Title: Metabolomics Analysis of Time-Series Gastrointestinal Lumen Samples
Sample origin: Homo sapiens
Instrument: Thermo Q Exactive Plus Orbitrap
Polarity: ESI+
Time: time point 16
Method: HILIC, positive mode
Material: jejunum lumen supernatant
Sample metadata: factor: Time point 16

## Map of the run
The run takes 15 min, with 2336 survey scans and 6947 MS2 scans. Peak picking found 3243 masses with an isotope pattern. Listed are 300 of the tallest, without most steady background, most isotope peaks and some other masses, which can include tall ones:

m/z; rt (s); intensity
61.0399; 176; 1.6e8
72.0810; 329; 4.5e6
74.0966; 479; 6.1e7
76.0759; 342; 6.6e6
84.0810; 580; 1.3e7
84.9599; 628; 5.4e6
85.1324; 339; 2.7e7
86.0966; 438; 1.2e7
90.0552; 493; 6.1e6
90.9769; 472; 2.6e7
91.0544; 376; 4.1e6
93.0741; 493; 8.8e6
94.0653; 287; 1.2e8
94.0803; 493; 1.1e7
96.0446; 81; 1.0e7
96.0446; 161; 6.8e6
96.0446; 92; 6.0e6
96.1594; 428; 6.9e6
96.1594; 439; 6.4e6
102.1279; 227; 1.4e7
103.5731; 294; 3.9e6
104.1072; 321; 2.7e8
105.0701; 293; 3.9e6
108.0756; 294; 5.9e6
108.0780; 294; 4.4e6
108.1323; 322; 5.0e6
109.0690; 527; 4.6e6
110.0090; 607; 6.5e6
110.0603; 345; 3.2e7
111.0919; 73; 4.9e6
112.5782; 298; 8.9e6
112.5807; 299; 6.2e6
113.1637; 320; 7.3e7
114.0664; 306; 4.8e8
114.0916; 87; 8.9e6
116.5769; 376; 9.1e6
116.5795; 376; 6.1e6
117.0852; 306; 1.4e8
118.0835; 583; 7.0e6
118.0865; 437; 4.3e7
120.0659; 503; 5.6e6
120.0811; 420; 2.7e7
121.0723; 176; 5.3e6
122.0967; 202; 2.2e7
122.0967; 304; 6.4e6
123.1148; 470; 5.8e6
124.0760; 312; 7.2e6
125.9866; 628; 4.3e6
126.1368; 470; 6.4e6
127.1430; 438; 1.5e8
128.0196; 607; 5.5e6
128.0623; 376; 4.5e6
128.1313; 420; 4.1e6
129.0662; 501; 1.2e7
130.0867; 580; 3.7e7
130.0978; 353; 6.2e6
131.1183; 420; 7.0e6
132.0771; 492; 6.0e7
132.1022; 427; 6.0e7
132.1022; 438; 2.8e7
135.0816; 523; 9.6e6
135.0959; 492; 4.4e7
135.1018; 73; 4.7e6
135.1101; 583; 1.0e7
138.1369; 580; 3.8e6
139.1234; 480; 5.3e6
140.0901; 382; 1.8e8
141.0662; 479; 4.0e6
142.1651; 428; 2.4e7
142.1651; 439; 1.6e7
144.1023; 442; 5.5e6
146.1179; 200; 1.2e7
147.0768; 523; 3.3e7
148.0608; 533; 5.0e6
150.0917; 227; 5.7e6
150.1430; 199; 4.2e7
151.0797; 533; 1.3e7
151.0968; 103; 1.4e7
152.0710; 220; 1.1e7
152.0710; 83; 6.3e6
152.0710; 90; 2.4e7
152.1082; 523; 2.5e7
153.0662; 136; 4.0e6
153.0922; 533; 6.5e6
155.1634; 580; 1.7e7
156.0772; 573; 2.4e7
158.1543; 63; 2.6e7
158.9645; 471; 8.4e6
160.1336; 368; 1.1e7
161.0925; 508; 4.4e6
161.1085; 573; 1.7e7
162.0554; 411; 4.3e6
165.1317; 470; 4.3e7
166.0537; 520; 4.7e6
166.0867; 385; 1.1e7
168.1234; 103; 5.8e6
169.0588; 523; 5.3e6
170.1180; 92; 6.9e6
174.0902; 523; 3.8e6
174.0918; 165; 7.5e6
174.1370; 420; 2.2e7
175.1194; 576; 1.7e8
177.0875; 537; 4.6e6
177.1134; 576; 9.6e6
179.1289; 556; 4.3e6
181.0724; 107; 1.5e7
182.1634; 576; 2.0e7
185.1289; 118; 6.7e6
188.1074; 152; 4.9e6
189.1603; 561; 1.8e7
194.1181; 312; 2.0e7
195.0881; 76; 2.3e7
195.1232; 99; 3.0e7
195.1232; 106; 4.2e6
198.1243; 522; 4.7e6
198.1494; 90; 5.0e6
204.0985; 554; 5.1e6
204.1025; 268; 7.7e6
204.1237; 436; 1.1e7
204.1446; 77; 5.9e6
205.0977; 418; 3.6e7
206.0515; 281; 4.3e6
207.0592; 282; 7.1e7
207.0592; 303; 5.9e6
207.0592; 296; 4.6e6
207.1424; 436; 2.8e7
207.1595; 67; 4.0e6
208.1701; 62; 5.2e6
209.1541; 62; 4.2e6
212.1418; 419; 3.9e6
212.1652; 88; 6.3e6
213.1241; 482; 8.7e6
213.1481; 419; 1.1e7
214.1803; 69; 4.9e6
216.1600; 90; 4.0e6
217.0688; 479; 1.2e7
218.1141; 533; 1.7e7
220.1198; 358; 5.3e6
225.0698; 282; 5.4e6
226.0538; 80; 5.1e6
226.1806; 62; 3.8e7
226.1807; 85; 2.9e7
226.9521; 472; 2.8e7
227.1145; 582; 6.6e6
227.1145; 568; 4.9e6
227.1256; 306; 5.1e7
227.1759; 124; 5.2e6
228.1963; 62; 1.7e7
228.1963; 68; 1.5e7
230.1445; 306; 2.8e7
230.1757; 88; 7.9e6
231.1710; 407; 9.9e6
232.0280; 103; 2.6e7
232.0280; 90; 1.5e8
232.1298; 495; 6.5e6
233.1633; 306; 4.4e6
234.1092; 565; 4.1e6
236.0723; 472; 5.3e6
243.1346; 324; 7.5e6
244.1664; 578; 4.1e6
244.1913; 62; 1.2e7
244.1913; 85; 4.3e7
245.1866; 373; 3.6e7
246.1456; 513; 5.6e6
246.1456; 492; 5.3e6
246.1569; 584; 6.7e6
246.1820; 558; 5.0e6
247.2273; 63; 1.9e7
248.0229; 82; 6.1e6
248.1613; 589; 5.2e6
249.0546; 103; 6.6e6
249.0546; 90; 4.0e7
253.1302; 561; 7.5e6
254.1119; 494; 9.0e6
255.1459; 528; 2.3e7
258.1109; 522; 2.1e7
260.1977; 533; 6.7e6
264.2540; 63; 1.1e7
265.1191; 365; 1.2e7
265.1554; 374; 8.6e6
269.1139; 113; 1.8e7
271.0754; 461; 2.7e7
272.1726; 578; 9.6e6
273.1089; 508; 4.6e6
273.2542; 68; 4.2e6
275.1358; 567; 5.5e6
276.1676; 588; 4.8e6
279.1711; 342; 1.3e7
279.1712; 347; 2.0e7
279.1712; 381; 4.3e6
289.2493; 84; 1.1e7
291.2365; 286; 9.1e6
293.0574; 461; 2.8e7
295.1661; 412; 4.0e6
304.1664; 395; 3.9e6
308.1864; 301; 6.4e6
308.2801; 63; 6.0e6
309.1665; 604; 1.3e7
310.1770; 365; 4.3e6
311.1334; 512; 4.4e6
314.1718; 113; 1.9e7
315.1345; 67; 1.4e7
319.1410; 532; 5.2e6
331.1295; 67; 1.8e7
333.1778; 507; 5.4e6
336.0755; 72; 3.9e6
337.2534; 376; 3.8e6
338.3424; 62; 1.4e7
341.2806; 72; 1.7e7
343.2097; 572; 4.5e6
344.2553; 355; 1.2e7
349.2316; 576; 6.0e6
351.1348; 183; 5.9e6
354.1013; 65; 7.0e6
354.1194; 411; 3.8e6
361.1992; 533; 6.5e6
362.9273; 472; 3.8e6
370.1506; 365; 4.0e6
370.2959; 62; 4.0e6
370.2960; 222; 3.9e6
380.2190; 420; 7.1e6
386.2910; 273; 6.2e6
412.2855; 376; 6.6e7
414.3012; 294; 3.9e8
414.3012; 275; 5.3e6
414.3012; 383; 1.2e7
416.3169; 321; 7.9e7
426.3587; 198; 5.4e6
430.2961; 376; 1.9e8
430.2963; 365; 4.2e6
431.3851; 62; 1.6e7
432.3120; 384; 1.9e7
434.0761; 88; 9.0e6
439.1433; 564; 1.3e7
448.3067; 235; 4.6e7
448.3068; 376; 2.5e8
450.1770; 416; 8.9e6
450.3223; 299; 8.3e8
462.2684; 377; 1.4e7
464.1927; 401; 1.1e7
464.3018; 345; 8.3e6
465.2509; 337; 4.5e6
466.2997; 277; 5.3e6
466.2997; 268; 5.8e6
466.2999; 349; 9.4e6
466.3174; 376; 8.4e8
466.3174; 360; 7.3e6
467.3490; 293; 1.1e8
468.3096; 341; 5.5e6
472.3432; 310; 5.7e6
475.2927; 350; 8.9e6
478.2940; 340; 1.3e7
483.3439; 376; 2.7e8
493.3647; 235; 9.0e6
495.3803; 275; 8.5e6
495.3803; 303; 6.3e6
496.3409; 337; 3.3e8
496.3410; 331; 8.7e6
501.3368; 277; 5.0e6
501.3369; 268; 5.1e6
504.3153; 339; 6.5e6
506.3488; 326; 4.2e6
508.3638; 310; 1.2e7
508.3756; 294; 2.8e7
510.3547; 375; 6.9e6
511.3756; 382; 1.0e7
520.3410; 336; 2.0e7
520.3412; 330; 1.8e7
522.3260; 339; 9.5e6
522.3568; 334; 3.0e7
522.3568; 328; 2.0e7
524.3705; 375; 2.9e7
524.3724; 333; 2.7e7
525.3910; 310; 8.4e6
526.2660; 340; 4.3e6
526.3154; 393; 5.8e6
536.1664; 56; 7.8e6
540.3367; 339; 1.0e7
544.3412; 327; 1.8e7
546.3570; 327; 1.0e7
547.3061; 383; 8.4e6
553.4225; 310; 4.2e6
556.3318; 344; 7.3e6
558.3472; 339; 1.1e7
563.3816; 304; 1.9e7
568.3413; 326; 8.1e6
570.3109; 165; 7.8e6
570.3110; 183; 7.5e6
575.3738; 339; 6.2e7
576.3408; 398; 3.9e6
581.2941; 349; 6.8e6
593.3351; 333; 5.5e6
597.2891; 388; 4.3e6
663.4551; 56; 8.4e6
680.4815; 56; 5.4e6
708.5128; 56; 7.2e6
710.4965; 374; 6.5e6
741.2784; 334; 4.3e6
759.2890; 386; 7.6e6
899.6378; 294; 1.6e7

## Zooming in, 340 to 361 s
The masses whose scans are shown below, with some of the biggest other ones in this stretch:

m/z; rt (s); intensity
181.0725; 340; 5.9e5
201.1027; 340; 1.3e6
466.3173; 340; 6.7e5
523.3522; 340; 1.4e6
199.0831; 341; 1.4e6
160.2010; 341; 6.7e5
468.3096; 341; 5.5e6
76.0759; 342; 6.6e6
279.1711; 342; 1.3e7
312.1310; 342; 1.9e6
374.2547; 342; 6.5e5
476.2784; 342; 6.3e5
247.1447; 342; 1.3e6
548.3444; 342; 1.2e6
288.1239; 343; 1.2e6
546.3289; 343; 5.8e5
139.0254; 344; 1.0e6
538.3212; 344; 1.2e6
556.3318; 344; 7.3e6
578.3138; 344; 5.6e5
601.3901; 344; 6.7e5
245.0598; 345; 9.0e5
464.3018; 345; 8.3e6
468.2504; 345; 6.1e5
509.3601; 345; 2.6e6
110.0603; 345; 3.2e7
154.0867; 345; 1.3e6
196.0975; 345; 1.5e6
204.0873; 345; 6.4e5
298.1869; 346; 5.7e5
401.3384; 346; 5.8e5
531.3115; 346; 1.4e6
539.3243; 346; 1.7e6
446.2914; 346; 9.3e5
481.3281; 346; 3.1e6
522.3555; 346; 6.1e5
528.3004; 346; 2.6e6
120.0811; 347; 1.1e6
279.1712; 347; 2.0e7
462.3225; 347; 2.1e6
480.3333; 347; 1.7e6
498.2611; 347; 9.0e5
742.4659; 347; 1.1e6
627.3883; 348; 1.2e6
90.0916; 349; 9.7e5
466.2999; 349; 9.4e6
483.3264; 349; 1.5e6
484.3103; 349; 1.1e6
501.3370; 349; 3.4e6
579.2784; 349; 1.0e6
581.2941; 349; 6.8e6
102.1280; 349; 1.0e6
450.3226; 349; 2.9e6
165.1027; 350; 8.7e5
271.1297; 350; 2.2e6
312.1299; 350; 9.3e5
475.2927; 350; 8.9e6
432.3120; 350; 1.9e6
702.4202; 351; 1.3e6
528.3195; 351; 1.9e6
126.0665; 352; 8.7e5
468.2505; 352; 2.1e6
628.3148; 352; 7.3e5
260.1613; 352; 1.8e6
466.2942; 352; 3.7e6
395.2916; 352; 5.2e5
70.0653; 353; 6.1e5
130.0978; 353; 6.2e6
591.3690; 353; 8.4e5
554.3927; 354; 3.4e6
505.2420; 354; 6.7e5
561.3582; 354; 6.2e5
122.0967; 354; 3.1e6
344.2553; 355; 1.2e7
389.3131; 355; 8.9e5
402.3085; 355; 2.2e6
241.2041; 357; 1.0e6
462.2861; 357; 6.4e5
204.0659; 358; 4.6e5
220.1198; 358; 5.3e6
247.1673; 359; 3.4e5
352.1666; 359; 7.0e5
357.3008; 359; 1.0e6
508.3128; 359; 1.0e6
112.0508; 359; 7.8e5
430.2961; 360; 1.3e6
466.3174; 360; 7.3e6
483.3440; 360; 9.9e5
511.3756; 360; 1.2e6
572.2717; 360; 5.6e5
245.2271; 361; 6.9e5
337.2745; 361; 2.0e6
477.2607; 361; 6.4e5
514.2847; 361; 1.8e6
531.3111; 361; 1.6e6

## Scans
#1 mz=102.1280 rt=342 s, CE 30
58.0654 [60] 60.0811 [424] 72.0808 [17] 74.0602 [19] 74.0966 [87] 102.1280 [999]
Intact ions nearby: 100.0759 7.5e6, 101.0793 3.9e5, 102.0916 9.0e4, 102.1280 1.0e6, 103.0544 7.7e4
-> Composition C6H16N+; not identified further. Confidence 1.00. Class: Organonitrogen compounds.
Peak assignments: 102.1280 C6H16N+ precursor; 74.0966 C4H12N+; 72.0808 C4H10N+; 60.0811 C3H10N+; 58.0654 C3H8N+

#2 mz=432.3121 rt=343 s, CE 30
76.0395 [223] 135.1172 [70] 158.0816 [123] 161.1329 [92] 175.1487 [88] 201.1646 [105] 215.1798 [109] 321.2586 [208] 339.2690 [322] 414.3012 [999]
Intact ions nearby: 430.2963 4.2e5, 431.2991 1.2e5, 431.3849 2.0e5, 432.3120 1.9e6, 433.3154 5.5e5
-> Composition C26H42NO4+; not identified further. Confidence 1.00. Class: Steroids and steroid derivatives.
Peak assignments: 414.3012 C26H40NO3+; 339.2690 C24H35O+; 321.2586 C24H33+; 215.1798 C16H23+; 201.1646 C15H21+; 175.1487 C13H19+; 161.1329 C12H17+; 158.0816 C7H12NO3+; 135.1172 C10H15+; 76.0395 C2H6NO2+

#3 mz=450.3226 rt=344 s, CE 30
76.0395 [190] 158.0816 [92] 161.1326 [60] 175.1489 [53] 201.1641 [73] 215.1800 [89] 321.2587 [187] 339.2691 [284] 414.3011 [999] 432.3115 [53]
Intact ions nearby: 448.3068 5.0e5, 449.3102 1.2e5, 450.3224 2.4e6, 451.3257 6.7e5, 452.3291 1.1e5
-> Glycoursodeoxycholic acid, CC(CCC(=O)NCC(=O)O)C1CCC2C3C(O)CC4CC(O)CCC4(C)C3CCC12C or a close isomer (C26H43NO5, [M+H]+). Confidence 0.99.
Peak assignments: 432.3115 C26H42NO4+; 414.3011 C26H40NO3+; 339.2691 C24H35O+; 321.2587 C24H33+; 215.1800 C16H23+; 201.1641 C15H21+; 175.1489 C13H19+; 161.1326 C12H17+; 158.0816 C7H12NO3+; 76.0395 C2H6NO2+

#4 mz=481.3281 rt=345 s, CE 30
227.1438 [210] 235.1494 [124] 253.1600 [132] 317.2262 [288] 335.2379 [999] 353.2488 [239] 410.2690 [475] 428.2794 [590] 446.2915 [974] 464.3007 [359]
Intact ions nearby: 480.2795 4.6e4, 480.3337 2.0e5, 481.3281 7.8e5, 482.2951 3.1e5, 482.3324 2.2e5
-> Tentatively 7-oxo-glycodeoxycholate, CC(CCC(=O)NCC(=O)O)C1CCC2C3C(=O)CC4CC(O)CCC4(C)C3CC(O)C12C (C26H41NO6, [M+NH4]+). Confidence 0.61.
Possible structures for C26H41NO6 [M+NH4]+ (probability): 7-oxo-glycodeoxycholate, CC(CCC(=O)NCC(=O)O)C1CCC2C3C(=O)CC4CC(O)CCC4(C)C3CC(O)C12C, p=0.61; other, p=0.39
Peak assignments: 464.3007 C26H42NO6+; 446.2915 C26H40NO5+; 428.2794 C26H38NO4+; 410.2690 C26H36NO3+; 353.2488 C24H33O2+; 335.2379 C24H31O+; 317.2262 C24H29+; 253.1600 C18H21O+; 235.1494 C18H19+; 227.1438 C16H19O+

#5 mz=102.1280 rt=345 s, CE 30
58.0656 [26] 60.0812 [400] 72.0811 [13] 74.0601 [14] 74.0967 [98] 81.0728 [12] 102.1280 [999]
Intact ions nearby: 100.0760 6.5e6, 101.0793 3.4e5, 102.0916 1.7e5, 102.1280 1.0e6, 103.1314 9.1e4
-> Composition C6H16N+; not identified further. Confidence 1.00. Class: Organonitrogen compounds.
Peak assignments: 102.1280 C6H16N+ precursor; 74.0967 C4H12N+; 60.0812 C3H10N+; 58.0656 C3H8N+

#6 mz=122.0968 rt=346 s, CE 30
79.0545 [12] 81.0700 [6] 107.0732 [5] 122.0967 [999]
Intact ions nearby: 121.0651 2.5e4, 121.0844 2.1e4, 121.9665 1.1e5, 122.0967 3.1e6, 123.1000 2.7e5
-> Composition C8H12N+; not identified further. Confidence 1.00.
Peak assignments: 122.0967 C8H12N+ precursor; 107.0732 C7H9N+•; 81.0700 C6H9+; 79.0545 C6H7+

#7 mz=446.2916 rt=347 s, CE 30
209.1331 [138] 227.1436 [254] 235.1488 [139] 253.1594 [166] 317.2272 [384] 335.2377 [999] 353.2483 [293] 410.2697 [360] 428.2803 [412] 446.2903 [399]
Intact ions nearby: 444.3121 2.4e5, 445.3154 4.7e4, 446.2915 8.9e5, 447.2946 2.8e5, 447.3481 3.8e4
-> Comes out with scan 4, and the two masses fit one molecule, C26H41NO6, as [M+NH4]+ there and [M+H-H2O]+ here. So this ion is probably C26H40NO5+.
Peak assignments: 446.2903 C26H40NO5+ precursor; 428.2803 C26H38NO4+; 410.2697 C26H36NO3+; 353.2483 C24H33O2+; 335.2377 C24H31O+; 317.2272 C24H29+; 253.1594 C18H21O+; 235.1488 C18H19+; 227.1436 C16H19O+; 209.1331 C16H17+

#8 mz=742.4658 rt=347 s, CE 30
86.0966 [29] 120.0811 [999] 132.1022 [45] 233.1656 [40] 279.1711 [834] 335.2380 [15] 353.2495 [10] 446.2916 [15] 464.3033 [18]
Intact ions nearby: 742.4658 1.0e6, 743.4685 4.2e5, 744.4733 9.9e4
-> Fragments with one fitting formula: 120.0811 C8H10N+. Commonly read as 120.0811 (phenylalanine immonium), though other structures fit. Ranked ion formulas (unconfirmed): C41H64N3O9+ 0.45. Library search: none.

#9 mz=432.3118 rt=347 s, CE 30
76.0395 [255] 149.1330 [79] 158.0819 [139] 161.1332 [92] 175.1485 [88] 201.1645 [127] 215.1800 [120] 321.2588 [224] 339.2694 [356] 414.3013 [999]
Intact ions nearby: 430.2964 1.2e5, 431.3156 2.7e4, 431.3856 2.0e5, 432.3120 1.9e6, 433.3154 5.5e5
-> Composition C26H42NO4+; not identified further. Confidence 1.00. Class: Steroids and steroid derivatives.
Peak assignments: 414.3013 C26H40NO3+; 339.2694 C24H35O+; 321.2588 C24H33+; 215.1800 C16H23+; 201.1645 C15H21+; 175.1485 C13H19+; 161.1332 C12H17+; 158.0819 C7H12NO3+; 149.1330 C11H17+; 76.0395 C2H6NO2+

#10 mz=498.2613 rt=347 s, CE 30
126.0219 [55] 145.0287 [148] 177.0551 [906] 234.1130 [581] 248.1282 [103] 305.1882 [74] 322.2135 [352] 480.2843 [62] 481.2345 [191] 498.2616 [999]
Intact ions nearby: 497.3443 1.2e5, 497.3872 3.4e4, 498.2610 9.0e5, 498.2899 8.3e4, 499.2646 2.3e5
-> Composition C27H36N3O6+; not identified further. Confidence 1.00. Class: Phenols.
Peak assignments: 498.2616 C27H36N3O6+ precursor; 481.2345 C27H33N2O6+; 322.2135 C17H28N3O3+; 248.1282 C14H18NO3+; 234.1130 C13H16NO3+; 177.0551 C10H9O3+; 145.0287 C9H5O2+

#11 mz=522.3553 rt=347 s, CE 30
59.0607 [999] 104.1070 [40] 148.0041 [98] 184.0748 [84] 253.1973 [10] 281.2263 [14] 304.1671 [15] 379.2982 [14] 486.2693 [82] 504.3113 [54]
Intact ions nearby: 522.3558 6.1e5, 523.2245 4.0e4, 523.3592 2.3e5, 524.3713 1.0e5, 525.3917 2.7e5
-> Composition C28H48N3O6+; not identified further. This ion alone may not settle the call. Confidence 0.93.
Peak assignments: 104.1070 C5H14NO+; 59.0607 C2H7N2+

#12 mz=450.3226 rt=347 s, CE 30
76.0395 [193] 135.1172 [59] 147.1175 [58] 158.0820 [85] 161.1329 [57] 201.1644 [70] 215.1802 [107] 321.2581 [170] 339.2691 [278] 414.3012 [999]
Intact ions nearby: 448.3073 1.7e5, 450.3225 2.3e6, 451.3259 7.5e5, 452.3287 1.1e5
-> Glycoursodeoxycholic acid, C26H43NO5, [M+H]+, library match (level 2). SMILES C1(O)CC2CC(O)CCC2(C)C2CCC3(C)C(C(C)CCC(=O)NCC(=O)O)CCC3C12 Could also be glycodeoxycholic acid (CC(CCC(=O)NCC(=O)O)C1CCC2C3CCC4CC(O)CCC4(C)C3CC(O)C12C). Belongs to Lipids and lipid-like molecules > Steroids and steroid derivatives.
Peak assignments: 414.3012 C26H40NO3+; 339.2691 C24H35O+; 321.2581 C24H33+; 215.1802 C16H23+; 201.1644 C15H21+; 161.1329 C12H17+; 158.0820 C7H12NO3+; 147.1175 C11H15+; 135.1172 C10H15+; 76.0395 C2H6NO2+

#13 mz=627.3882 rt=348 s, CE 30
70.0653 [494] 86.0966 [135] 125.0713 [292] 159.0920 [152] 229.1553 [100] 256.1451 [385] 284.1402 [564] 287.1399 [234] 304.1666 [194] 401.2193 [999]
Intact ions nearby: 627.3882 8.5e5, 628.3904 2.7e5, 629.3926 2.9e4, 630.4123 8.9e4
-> C33H51N6O6+; most likely C33H50N6O6 as [M+H]+. No structure assigned. Confidence 0.98.
Possible structures for C33H50N6O6 [M+H]+ (probability): CCC(C)C(N)C(=O)NC(C(=O)N1CCCC1C(=O)NC(Cc1c[nH]c2ccccc12)C(=O)NC(C(=O)O)C(C)C)C(C)CC (in silico), p=0.08; CCC(C)C(NC(=O)C(N)CC(C)C)C(=O)N1CCCC1C(=O)NC(Cc1c[nH]c2ccccc12)C(=O)NC(C(=O)O)C(C)C (in silico), p=0.07; other, p=0.85
Peak assignments: 401.2193 C21H29N4O4+; 304.1666 C16H22N3O3+; 287.1399 C16H19N2O3+; 284.1402 C16H18N3O2+; 256.1451 C15H18N3O+; 229.1553 C11H21N2O3+; 159.0920 C10H11N2+; 125.0713 C6H9N2O+; 86.0966 C5H12N+; 70.0653 C4H8N+

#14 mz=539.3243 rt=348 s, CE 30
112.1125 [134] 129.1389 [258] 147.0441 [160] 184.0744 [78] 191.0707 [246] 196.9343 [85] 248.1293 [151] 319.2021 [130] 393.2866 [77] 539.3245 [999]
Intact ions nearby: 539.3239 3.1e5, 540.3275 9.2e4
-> Fragments with one fitting formula: 129.1389 C7H17N2+, 112.1125 C7H14N+. Ranked ion formulas (unconfirmed): C30H43N4O5+ 0.29. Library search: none.

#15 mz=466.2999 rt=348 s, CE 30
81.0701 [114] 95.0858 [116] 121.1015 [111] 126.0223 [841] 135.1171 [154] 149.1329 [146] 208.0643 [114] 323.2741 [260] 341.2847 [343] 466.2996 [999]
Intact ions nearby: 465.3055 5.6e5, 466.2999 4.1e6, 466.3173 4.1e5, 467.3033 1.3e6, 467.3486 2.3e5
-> Composition C26H44NO4S+; not identified further. Confidence 1.00. Class: Steroids and steroid derivatives.
Peak assignments: 466.2996 C26H44NO4S+ precursor; 341.2847 C24H37O+; 323.2741 C24H35+; 208.0643 C7H14NO4S+; 149.1329 C11H17+; 135.1171 C10H15+; 126.0223 C2H8NO3S+; 121.1015 C9H13+; 95.0858 C7H11+; 81.0701 C6H9+

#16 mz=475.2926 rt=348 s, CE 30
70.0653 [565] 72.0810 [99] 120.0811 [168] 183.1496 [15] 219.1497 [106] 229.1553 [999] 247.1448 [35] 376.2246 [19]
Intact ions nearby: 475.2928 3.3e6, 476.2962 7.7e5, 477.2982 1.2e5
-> Composition C25H39N4O5+; not identified further. Confidence 1.00. Class: Polypeptides.
Peak assignments: 229.1553 C11H21N2O3+; 219.1497 C13H19N2O+; 120.0811 C8H10N+; 72.0810 C4H10N+; 70.0653 C4H8N+

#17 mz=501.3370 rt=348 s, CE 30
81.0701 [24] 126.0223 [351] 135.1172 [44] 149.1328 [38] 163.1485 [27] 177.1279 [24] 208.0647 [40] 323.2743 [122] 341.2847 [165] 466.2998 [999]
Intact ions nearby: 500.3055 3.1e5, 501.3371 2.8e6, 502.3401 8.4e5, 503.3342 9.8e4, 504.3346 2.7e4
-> Taurolithocholic acid, CC(CCC(=O)NCCS(=O)(=O)O)C1CCC2C3CCC4CC(O)CCC4(C)C3CCC12C or a close isomer (C26H45NO5S, [M+NH4]+). Confidence 0.95. Class: Steroids and steroid derivatives.
Possible structures for C26H45NO5S [M+NH4]+ (probability): Taurolithocholic acid, CC(CCC(=O)NCCS(=O)(=O)O)C1CCC2C3CCC4CC(O)CCC4(C)C3CCC12C, p=0.36; other, p=0.64
Peak assignments: 466.2998 C26H44NO4S+; 341.2847 C24H37O+; 323.2743 C24H35+; 208.0647 C7H14NO4S+; 135.1172 C10H15+; 126.0223 C2H8NO3S+

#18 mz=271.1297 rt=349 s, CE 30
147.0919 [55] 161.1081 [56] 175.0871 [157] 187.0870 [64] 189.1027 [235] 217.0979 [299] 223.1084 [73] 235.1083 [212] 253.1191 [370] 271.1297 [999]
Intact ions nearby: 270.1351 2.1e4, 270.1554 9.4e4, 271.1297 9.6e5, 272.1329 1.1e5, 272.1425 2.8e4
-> C12H19N2O5+; most likely C12H18N2O5 as [M+H]+. No structure assigned. Confidence 0.99. Class: Diazines.
Possible structures for C12H18N2O5 [M+H]+ (probability): OCC(O)C=Cc1cnc(CC(O)C(O)CO)cn1, p=0.27; other, p=0.73
Peak assignments: 271.1297 C12H19N2O5+ precursor; 253.1191 C12H17N2O4+; 235.1083 C12H15N2O3+; 223.1084 C11H15N2O3+; 217.0979 C12H13N2O2+; 189.1027 C11H13N2O+; 187.0870 C11H11N2O+; 175.0871 C10H11N2O+; 161.1081 C10H13N2+; 147.0919 C9H11N2+

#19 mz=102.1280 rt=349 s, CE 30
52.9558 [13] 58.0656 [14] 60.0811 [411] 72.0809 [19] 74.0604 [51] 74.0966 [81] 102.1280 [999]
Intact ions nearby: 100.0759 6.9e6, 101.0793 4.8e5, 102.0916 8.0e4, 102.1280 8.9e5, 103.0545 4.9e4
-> Composition C6H16N+; not identified further. Confidence 1.00. Class: Organonitrogen compounds.
Peak assignments: 102.1280 C6H16N+ precursor; 74.0966 C4H12N+; 72.0809 C4H10N+; 60.0811 C3H10N+

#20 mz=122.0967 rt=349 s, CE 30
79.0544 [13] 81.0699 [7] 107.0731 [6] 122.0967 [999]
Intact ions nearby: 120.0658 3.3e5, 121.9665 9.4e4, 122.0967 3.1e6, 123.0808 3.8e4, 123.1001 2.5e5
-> Composition C8H12N+; not identified further. Confidence 1.00.
Peak assignments: 122.0967 C8H12N+ precursor; 107.0731 C7H9N+•; 81.0699 C6H9+; 79.0544 C6H7+

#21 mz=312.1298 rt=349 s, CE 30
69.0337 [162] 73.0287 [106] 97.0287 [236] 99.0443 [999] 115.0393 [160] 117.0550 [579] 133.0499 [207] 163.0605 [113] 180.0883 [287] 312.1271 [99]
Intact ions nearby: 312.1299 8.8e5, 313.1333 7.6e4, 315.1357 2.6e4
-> Composition C11H22NO9+; not identified further. Confidence 1.00. Class: Organooxygen compounds.
Peak assignments: 312.1271 C11H22NO9+ precursor; 163.0605 C6H11O5+; 133.0499 C5H9O4+; 117.0550 C5H9O3+; 115.0393 C5H7O3+; 99.0443 C5H7O2+; 97.0287 C5H5O2+; 73.0287 C3H5O2+; 69.0337 C4H5O+

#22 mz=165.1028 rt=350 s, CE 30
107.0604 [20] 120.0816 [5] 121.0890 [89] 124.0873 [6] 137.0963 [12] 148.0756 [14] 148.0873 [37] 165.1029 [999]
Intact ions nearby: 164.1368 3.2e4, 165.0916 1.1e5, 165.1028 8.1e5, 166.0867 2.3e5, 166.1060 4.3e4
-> Composition C9H13N2O+; not identified further. Confidence 0.99.
Peak assignments: 165.1029 C9H13N2O+ precursor; 148.0756 C9H10NO+; 121.0890 C8H11N+•; 120.0816 C8H10N+; 107.0604 C6H7N2+

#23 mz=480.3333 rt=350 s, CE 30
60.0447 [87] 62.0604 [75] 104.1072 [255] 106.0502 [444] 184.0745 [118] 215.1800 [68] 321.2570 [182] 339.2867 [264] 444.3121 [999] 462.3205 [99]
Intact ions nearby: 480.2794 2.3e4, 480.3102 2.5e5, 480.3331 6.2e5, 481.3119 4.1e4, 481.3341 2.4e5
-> [M+H]+ of C27H45NO6. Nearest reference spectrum Ser-DCA, CC(CCC(=O)NC(CO)C(=O)O)C1CCC2C3CCC4CC(O)CCC4(C)C3CC(O)C12C; the fit is partial, so an isomer is as likely. Ambiguous: Ser-CDCA (CC(CCC(=O)NC(CO)C(=O)O)C1CCC2C3C(O)CC4CC(O)CCC4(C)C3CCC12C) fits too.
Peak assignments: 444.3121 C27H42NO4+; 215.1800 C16H23+; 106.0502 C3H8NO3+

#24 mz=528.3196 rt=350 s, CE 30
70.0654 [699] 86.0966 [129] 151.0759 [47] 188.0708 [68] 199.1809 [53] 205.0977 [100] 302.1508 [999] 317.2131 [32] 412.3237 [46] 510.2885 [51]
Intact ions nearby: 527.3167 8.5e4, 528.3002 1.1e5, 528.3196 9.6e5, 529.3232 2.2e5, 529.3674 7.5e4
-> C28H42N5O5+; most likely C28H41N5O5 as [M+H]+. No structure assigned. Confidence 0.99.
Possible structures for C28H41N5O5 [M+H]+ (probability): CCC(C)C(NC(=O)C(N)CC(C)C)C(=O)N1CCCC1C(=O)NC(Cc1c[nH]c2ccccc12)C(=O)O (in silico), p=0.07; CCC(C)C(N)C(=O)NC(C(=O)N1CCCC1C(=O)NC(Cc1c[nH]c2ccccc12)C(=O)O)C(C)CC (in silico), p=0.04; other, p=0.89
Peak assignments: 302.1508 C16H20N3O3+; 205.0977 C11H13N2O2+; 199.1809 C11H23N2O+; 188.0708 C11H10NO2+; 151.0759 C9H11O2+; 86.0966 C5H12N+; 70.0654 C4H8N+

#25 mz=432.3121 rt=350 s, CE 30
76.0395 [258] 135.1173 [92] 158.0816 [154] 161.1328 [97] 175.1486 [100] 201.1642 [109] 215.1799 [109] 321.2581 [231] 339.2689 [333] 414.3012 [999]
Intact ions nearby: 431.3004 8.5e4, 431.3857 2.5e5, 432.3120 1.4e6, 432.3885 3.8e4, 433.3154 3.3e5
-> Composition C26H42NO4+; not identified further. Confidence 1.00. Class: Steroids and steroid derivatives.
Peak assignments: 414.3012 C26H40NO3+; 339.2689 C24H35O+; 321.2581 C24H33+; 215.1799 C16H23+; 201.1642 C15H21+; 175.1486 C13H19+; 161.1328 C12H17+; 158.0816 C7H12NO3+; 135.1173 C10H15+; 76.0395 C2H6NO2+

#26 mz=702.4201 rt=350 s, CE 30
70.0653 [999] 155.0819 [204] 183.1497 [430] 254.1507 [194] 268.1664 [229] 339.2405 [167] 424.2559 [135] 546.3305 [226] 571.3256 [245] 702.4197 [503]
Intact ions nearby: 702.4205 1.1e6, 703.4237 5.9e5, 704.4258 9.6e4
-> C35H56N7O8+; most likely C35H55N7O8 as [M+H]+. No structure assigned. Confidence 0.97. Class: Polypeptides.
Peak assignments: 702.4197 C35H56N7O8+ precursor; 571.3256 C29H43N6O6+; 546.3305 C28H44N5O6+; 424.2559 C20H34N5O5+; 339.2405 C17H31N4O3+; 268.1664 C13H22N3O3+; 254.1507 C12H20N3O3+; 183.1497 C10H19N2O+; 155.0819 C7H11N2O2+; 70.0653 C4H8N+

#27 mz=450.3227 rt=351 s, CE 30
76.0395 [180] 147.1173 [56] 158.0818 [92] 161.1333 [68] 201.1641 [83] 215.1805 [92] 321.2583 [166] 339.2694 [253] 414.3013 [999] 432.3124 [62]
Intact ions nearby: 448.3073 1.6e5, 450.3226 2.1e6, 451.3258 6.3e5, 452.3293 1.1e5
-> C26H43NO5, seen as [M+H]+. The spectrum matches Glycoursodeoxycholic acid, CC(CCC(=O)NCC(=O)O)C1CCC2C3C(O)CC4CC(O)CCC4(C)C3CCC12C (MSI level 2). The isomer glycodeoxycholic acid (CC(CCC(=O)NCC(=O)O)C1CCC2C3CCC4CC(O)CCC4(C)C3CC(O)C12C) fits about as well. Compound class: Steroids and steroid derivatives.
Peak assignments: 432.3124 C26H42NO4+; 414.3013 C26H40NO3+; 339.2694 C24H35O+; 321.2583 C24H33+; 215.1805 C16H23+; 201.1641 C15H21+; 161.1333 C12H17+; 158.0818 C7H12NO3+; 147.1173 C11H15+; 76.0395 C2H6NO2+

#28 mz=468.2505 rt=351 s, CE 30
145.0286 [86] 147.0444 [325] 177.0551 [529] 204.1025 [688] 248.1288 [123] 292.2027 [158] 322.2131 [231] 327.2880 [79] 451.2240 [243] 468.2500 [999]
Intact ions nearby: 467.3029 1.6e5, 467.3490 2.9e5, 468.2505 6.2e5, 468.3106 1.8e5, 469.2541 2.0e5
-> Composition C26H34N3O5+; not identified further. Confidence 1.00. Class: Cinnamic acids and derivatives.
Peak assignments: 468.2500 C26H34N3O5+ precursor; 451.2240 C26H31N2O5+; 322.2131 C17H28N3O3+; 292.2027 C16H26N3O2+; 248.1288 C14H18NO3+; 204.1025 C12H14NO2+; 177.0551 C10H9O3+; 147.0444 C9H7O2+; 145.0286 C9H5O2+

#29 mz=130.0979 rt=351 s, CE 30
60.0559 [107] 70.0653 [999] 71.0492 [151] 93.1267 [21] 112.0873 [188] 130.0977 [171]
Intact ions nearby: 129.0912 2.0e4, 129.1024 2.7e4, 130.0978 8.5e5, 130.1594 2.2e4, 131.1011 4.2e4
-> C5H12N3O+; most likely C5H11N3O as [M+H]+. No structure assigned. Confidence 0.88.
Possible structures for C5H11N3O [M+H]+ (probability): 4-guanidinobutanal, N=C(N)NCCCC=O, p=0.24; 2-hydroxypyrrolidine-1-carboximidamide, N=C(N)N1CCCC1O, p=0.15; other, p=0.61
Peak assignments: 130.0977 C5H12N3O+ precursor; 112.0873 C5H10N3+; 71.0492 C4H7O+; 70.0653 C4H8N+

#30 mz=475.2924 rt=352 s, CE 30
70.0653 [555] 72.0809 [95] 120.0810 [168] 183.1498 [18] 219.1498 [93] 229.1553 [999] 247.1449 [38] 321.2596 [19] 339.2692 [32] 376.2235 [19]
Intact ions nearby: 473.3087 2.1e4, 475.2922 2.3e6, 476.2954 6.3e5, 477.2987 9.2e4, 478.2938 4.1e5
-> C25H39N4O5+; most likely C25H38N4O5 as [M+H]+. No structure assigned. Confidence 0.99. Class: Polypeptides.
Possible structures for C25H38N4O5 [M+H]+ (probability): CCC(C)C(NC(=O)C1CCCN1C(=O)C(Cc1ccccc1)NC(=O)C(N)C(C)C)C(=O)O (in silico), p=0.08; CC(C)CC(NC(=O)C1CCCN1C(=O)C(Cc1ccccc1)NC(=O)C(N)C(C)C)C(=O)O (in silico), p=0.07; other, p=0.85
Peak assignments: 229.1553 C11H21N2O3+; 219.1498 C13H19N2O+; 120.0810 C8H10N+; 72.0809 C4H10N+; 70.0653 C4H8N+

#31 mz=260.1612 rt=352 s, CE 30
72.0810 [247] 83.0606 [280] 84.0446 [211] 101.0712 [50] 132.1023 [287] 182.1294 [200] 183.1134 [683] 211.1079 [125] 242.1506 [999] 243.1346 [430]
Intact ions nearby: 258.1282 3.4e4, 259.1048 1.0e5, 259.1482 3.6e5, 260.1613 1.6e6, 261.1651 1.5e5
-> C11H22N3O4+; most likely C11H21N3O4 as [M+H]+. No structure assigned. Confidence 0.99. Class: Carboxylic acids and derivatives.
Possible structures for C11H21N3O4 [M+H]+ (probability): COC(=O)C(NC(=O)C(N)CCC(N)=O)C(C)C (in silico), p=0.12; other, p=0.88
Peak assignments: 243.1346 C11H19N2O4+; 242.1506 C11H20N3O3+; 211.1079 C10H15N2O3+; 183.1134 C9H15N2O2+; 182.1294 C9H16N3O+; 132.1023 C6H14NO2+; 101.0712 C4H9N2O+; 84.0446 C4H6NO+; 83.0606 C4H7N2+; 72.0810 C4H10N+

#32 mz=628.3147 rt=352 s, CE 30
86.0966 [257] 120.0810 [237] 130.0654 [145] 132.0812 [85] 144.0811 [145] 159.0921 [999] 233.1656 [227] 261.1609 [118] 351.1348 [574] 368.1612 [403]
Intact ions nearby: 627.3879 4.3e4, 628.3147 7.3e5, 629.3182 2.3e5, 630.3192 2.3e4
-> C35H42N5O6+; most likely C35H41N5O6 as [M+H]+. No structure assigned. Confidence 1.00.
Possible structures for C35H41N5O6 [M+H]+ (probability): CCC(C)C(NC(=O)C(N)Cc1ccccc1)C(=O)NC(Cc1c[nH]c2ccccc12)C(=O)NC(Cc1ccc(O)cc1)C(=O)O (in silico), p=0.09; CC(C)CC(NC(=O)C(N)Cc1ccccc1)C(=O)NC(Cc1c[nH]c2ccccc12)C(=O)NC(Cc1ccc(O)cc1)C(=O)O (in silico), p=0.04; other, p=0.87
Peak assignments: 368.1612 C20H22N3O4+; 351.1348 C20H19N2O4+; 261.1609 C15H21N2O2+; 233.1656 C14H21N2O+; 159.0921 C10H11N2+; 144.0811 C10H10N+; 132.0812 C9H10N+; 130.0654 C9H8N+; 120.0810 C8H10N+; 86.0966 C5H12N+

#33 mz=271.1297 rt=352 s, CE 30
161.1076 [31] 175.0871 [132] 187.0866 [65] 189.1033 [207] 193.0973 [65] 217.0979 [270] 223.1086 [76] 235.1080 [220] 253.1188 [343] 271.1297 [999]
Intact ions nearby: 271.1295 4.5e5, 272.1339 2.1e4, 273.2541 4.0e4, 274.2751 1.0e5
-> C12H19N2O5+; most likely C12H18N2O5 as [M+H]+. No structure assigned. Confidence 0.98. Class: Diazines.
Possible structures for C12H18N2O5 [M+H]+ (probability): OCC(O)C=Cc1cnc(CC(O)C(O)CO)cn1, p=0.27; other, p=0.73
Peak assignments: 271.1297 C12H19N2O5+ precursor; 253.1188 C12H17N2O4+; 235.1080 C12H15N2O3+; 223.1086 C11H15N2O3+; 217.0979 C12H13N2O2+; 193.0973 C10H13N2O2+; 189.1033 C11H13N2O+; 187.0866 C11H11N2O+; 175.0871 C10H11N2O+; 161.1076 C10H13N2+

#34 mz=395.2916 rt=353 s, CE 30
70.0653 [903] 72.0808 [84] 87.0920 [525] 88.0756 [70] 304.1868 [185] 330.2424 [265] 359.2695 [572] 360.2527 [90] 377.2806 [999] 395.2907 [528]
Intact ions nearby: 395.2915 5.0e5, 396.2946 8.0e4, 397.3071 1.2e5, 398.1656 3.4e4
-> C22H39N2O4+; most likely C22H38N2O4 as [M+H]+. No structure assigned. Confidence 0.80.
Peak assignments: 395.2907 C22H39N2O4+ precursor; 377.2806 C22H37N2O3+; 359.2695 C22H35N2O2+; 88.0756 C4H10NO+; 87.0920 C4H11N2+; 72.0808 C4H10N+; 70.0653 C4H8N+

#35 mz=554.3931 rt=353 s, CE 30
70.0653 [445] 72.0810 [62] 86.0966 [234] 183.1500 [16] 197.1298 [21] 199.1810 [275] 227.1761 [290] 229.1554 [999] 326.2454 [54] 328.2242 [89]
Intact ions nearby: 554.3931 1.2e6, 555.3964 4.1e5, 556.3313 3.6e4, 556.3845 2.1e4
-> C28H52N5O6+; most likely C28H51N5O6 as [M+H]+. No structure assigned. Confidence 0.97.
Peak assignments: 328.2242 C16H30N3O4+; 326.2454 C17H32N3O3+; 229.1554 C11H21N2O3+; 227.1761 C12H23N2O2+; 199.1810 C11H23N2O+; 86.0966 C5H12N+; 72.0810 C4H10N+; 70.0653 C4H8N+

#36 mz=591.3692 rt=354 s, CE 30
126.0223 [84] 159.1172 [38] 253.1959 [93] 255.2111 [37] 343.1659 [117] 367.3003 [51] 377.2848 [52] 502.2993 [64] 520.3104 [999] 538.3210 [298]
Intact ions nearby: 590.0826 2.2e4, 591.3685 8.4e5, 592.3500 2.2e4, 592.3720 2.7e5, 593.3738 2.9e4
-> C29H55N2O8S+; most likely C29H51NO8S as [M+NH4]+. No structure assigned. Confidence 0.95. Class: Steroids and steroid derivatives.
Possible structures for C29H51NO8S [M+NH4]+ (probability): CC(CCCC(C)(O)C(=O)NCCS(=O)(=O)O)C1CCC2C3C(O)CC4CC(O)CCC4(C)C3CC(O)C12C (in silico), p=0.09; CC(CCC(O)C(C)C(=O)NCCS(=O)(=O)O)C1CCC2C3C(O)CC4CC(O)CCC4(C)C3CC(O)C12C, p=0.04; other, p=0.87
Peak assignments: 538.3210 C29H48NO6S+; 520.3104 C29H46NO5S+; 502.2993 C29H44NO4S+; 367.3003 C26H39O+; 253.1959 C19H25+; 126.0223 C2H8NO3S+

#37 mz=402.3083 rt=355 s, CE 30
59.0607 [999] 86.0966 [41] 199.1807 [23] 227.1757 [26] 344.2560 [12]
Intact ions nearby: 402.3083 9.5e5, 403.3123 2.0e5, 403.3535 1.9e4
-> Fragments with one fitting formula: 59.0607 C2H7N2+. Ranked ion formulas (unconfirmed): C19H40N5O4+ 0.10. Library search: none.

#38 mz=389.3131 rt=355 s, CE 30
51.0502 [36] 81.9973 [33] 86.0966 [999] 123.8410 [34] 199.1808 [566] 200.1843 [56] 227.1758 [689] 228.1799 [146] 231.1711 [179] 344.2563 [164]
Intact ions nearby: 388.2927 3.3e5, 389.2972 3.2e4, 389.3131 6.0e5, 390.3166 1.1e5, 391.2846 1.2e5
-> C19H41N4O4+; most likely C19H37N3O4 as [M+NH4]+. No structure assigned. Confidence 0.86. Class: Polypeptides.
Peak assignments: 344.2563 C17H34N3O4+; 231.1711 C11H23N2O3+; 227.1758 C12H23N2O2+; 199.1808 C11H23N2O+; 86.0966 C5H12N+

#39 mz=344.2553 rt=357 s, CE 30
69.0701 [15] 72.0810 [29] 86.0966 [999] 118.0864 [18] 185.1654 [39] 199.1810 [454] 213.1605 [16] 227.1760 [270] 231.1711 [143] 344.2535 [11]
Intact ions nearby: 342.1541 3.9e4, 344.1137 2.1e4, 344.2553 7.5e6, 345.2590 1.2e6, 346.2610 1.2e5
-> Composition C17H34N3O4+; not identified further. Confidence 1.00.
Peak assignments: 344.2535 C17H34N3O4+ precursor; 231.1711 C11H23N2O3+; 227.1760 C12H23N2O2+; 199.1810 C11H23N2O+; 86.0966 C5H12N+

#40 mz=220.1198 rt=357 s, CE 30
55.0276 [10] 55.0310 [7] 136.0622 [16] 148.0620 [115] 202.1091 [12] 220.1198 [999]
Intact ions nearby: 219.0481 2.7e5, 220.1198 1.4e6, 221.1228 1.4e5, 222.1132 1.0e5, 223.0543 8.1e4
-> Composition C10H14N5O+; not identified further. Confidence 1.00. Class: Imidazopyrimidines.
Peak assignments: 220.1198 C10H14N5O+ precursor; 202.1091 C10H12N5+; 148.0620 C6H6N5+; 136.0622 C5H6N5+

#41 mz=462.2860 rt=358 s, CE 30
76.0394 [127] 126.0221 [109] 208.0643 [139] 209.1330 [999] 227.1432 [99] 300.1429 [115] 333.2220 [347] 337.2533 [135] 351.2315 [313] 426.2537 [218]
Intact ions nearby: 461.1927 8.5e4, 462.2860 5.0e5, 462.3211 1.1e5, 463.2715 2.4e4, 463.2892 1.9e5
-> Tentative composition C26H40NO6+. Confidence 0.56.
Peak assignments: 337.2533 C24H33O+; 333.2220 C24H29O+; 227.1432 C16H19O+; 209.1330 C16H17+; 76.0394 C2H6NO2+

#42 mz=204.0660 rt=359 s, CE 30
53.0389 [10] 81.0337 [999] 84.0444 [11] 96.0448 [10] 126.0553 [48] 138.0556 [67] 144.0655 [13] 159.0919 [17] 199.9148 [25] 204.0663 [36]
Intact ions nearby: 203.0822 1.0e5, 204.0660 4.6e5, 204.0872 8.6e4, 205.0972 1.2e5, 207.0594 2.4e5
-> The ion is best explained as C11H10NO3+.
Peak assignments: 204.0663 C11H10NO3+ precursor; 138.0556 C7H8NO2+; 81.0337 C5H5O+

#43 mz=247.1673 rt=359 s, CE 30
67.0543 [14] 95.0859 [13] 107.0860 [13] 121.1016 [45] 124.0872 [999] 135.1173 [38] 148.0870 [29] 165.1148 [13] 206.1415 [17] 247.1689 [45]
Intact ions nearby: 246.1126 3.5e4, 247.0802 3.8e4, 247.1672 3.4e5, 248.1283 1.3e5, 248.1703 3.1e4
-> Composition C12H19N6+; not identified further. Confidence 0.98.
Peak assignments: 247.1689 C12H19N6+ precursor; 124.0872 C6H10N3+

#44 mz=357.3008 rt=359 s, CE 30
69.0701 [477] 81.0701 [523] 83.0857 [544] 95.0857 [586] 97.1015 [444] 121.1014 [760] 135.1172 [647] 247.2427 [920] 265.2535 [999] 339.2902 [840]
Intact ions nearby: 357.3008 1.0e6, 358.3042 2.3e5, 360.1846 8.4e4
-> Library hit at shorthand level: MG 18:1 | C21H40O4 | [M+H]+. Belongs to monoacylglycerol.
Peak assignments: 339.2902 C21H39O3+; 265.2535 C18H33O+; 247.2427 C18H31+; 135.1172 C10H15+; 121.1014 C9H13+; 97.1015 C7H13+; 95.0857 C7H11+; 83.0857 C6H11+; 81.0701 C6H9+; 69.0701 C5H9+

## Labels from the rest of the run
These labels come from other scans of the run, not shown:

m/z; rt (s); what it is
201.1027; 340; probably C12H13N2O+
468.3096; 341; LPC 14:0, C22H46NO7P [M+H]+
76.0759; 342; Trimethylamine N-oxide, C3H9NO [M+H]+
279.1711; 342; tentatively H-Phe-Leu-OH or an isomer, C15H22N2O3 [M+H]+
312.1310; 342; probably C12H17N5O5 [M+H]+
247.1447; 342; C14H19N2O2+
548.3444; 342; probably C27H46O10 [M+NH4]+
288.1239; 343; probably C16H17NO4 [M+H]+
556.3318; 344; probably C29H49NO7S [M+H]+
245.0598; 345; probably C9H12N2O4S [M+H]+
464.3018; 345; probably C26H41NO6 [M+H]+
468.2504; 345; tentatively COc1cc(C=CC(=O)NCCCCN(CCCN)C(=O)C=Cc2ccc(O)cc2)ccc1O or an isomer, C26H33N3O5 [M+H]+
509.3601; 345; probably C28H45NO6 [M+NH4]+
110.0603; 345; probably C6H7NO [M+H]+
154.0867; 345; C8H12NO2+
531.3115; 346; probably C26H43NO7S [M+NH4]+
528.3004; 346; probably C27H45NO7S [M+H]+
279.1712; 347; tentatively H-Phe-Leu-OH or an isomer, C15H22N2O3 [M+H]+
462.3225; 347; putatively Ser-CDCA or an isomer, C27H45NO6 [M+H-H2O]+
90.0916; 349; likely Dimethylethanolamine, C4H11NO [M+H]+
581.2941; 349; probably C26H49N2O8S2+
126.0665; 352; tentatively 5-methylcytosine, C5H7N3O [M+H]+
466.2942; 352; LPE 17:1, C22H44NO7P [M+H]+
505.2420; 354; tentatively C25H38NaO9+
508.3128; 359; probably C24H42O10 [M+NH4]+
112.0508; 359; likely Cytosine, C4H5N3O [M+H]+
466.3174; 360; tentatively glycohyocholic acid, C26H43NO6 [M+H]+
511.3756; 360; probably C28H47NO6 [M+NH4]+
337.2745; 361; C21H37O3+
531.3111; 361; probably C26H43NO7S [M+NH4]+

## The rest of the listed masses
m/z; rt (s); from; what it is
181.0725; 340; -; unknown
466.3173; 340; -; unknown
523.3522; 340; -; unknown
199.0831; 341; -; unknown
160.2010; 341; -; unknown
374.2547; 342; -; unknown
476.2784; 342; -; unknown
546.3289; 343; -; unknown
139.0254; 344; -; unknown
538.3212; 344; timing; probably [M+H-H2O]+ of the molecule that gives 556.3318 (C29H49NO7S)
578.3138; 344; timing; probably [M+Na]+ of the molecule that gives 556.3318 (C29H49NO7S)
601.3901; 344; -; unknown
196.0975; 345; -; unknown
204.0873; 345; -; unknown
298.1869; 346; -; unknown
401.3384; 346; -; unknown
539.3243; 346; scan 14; unknown
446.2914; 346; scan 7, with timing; probably [M+H-H2O]+ of the molecule that gives 481.3281 (tentatively 7-oxo-glycodeoxycholate)
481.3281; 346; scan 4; tentatively 7-oxo-glycodeoxycholate, C26H41NO6 [M+NH4]+
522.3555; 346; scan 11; probably C28H48N3O6+
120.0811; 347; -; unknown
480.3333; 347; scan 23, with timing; tentatively Ser-DCA or an isomer, C27H45NO6 [M+H]+, though it may just be [M+H]+ of the molecule that gives 462.3225 (putatively Ser-CDCA or an isomer)
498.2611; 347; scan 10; C27H36N3O6+
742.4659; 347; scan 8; unknown
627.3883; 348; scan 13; probably C33H50N6O6 [M+H]+
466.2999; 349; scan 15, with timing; probably [M+H-H2O]+ of the molecule that gives 501.3370 (Taurolithocholic acid or an isomer)
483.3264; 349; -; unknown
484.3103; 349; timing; probably [M+H]+ of the molecule that gives 501.3370 (Taurolithocholic acid or an isomer)
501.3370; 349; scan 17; Taurolithocholic acid or an isomer, C26H45NO5S [M+NH4]+
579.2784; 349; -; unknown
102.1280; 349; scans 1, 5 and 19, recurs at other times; C6H16N+ (perhaps background, or a peak's tail)
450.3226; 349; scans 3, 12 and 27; Glycoursodeoxycholic acid or an isomer, C26H43NO5 [M+H]+
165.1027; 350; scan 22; C9H13N2O+
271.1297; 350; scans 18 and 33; probably C12H18N2O5 [M+H]+
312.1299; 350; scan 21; C11H22NO9+
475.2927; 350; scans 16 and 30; probably C25H38N4O5 [M+H]+
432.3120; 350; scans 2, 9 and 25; C26H42NO4+
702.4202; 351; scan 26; probably C35H55N7O8 [M+H]+
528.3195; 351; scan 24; probably C28H41N5O5 [M+H]+
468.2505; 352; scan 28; C26H34N3O5+
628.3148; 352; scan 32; probably C35H41N5O6 [M+H]+
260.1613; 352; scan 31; probably C11H21N3O4 [M+H]+
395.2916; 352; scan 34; probably C22H38N2O4 [M+H]+
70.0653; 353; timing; probably an in-source fragment of the molecule that gives 130.0978 (C5H11N3O)
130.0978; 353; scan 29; probably C5H11N3O [M+H]+
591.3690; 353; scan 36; probably C29H51NO8S [M+NH4]+
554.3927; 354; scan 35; probably C28H51N5O6 [M+H]+
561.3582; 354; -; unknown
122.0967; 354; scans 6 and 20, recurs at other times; C8H12N+ (perhaps background, or a peak's tail)
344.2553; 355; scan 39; C17H34N3O4+
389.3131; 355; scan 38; probably C19H37N3O4 [M+NH4]+
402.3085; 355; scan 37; unknown
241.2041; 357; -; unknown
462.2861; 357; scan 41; tentatively C26H40NO6+
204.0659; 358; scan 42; C11H10NO3+
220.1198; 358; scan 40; C10H14N5O+
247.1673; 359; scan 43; C12H19N6+
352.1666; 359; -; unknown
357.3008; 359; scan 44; putatively MG 18:1, C21H40O4 [M+H]+
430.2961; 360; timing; probably [M+H-2H2O]+ of the molecule that gives 466.3174 (tentatively glycohyocholic acid)
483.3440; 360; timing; probably [M+NH4]+ of the molecule that gives 466.3174 (tentatively glycohyocholic acid)
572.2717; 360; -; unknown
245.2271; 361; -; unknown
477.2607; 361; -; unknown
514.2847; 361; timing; probably [M+H]+ of the molecule that gives 531.3111 (C26H43NO7S)

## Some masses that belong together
- At 344 s, 3 masses probably come from one molecule, C29H49NO7S: 556.3318 [M+H]+, 578.3138 [M+Na]+ and 538.3212 [M+H-H2O]+.
- At 346 s, 2 masses probably come from one molecule, tentatively 7-oxo-glycodeoxycholate (C26H41NO6): 481.3281 [M+NH4]+ and 446.2914 [M+H-H2O]+.
- At 349 s, 3 masses probably come from one molecule, Taurolithocholic acid or an isomer (C26H45NO5S): 501.3370 [M+NH4]+, 484.3103 [M+H]+ and 466.2999 [M+H-H2O]+.
- At 353 s, 2 masses probably come from one molecule, C5H11N3O: 130.0978 [M+H]+ and 70.0653 fragment.
- At 360 s, 3 masses probably come from one molecule, tentatively glycohyocholic acid (C26H43NO6): 466.3174 [M+H]+, 483.3440 [M+NH4]+ and 430.2961 [M+H-2H2O]+.
- At 361 s, 2 masses probably come from one molecule, C26H43NO7S: 531.3111 [M+NH4]+ and 514.2847 [M+H]+.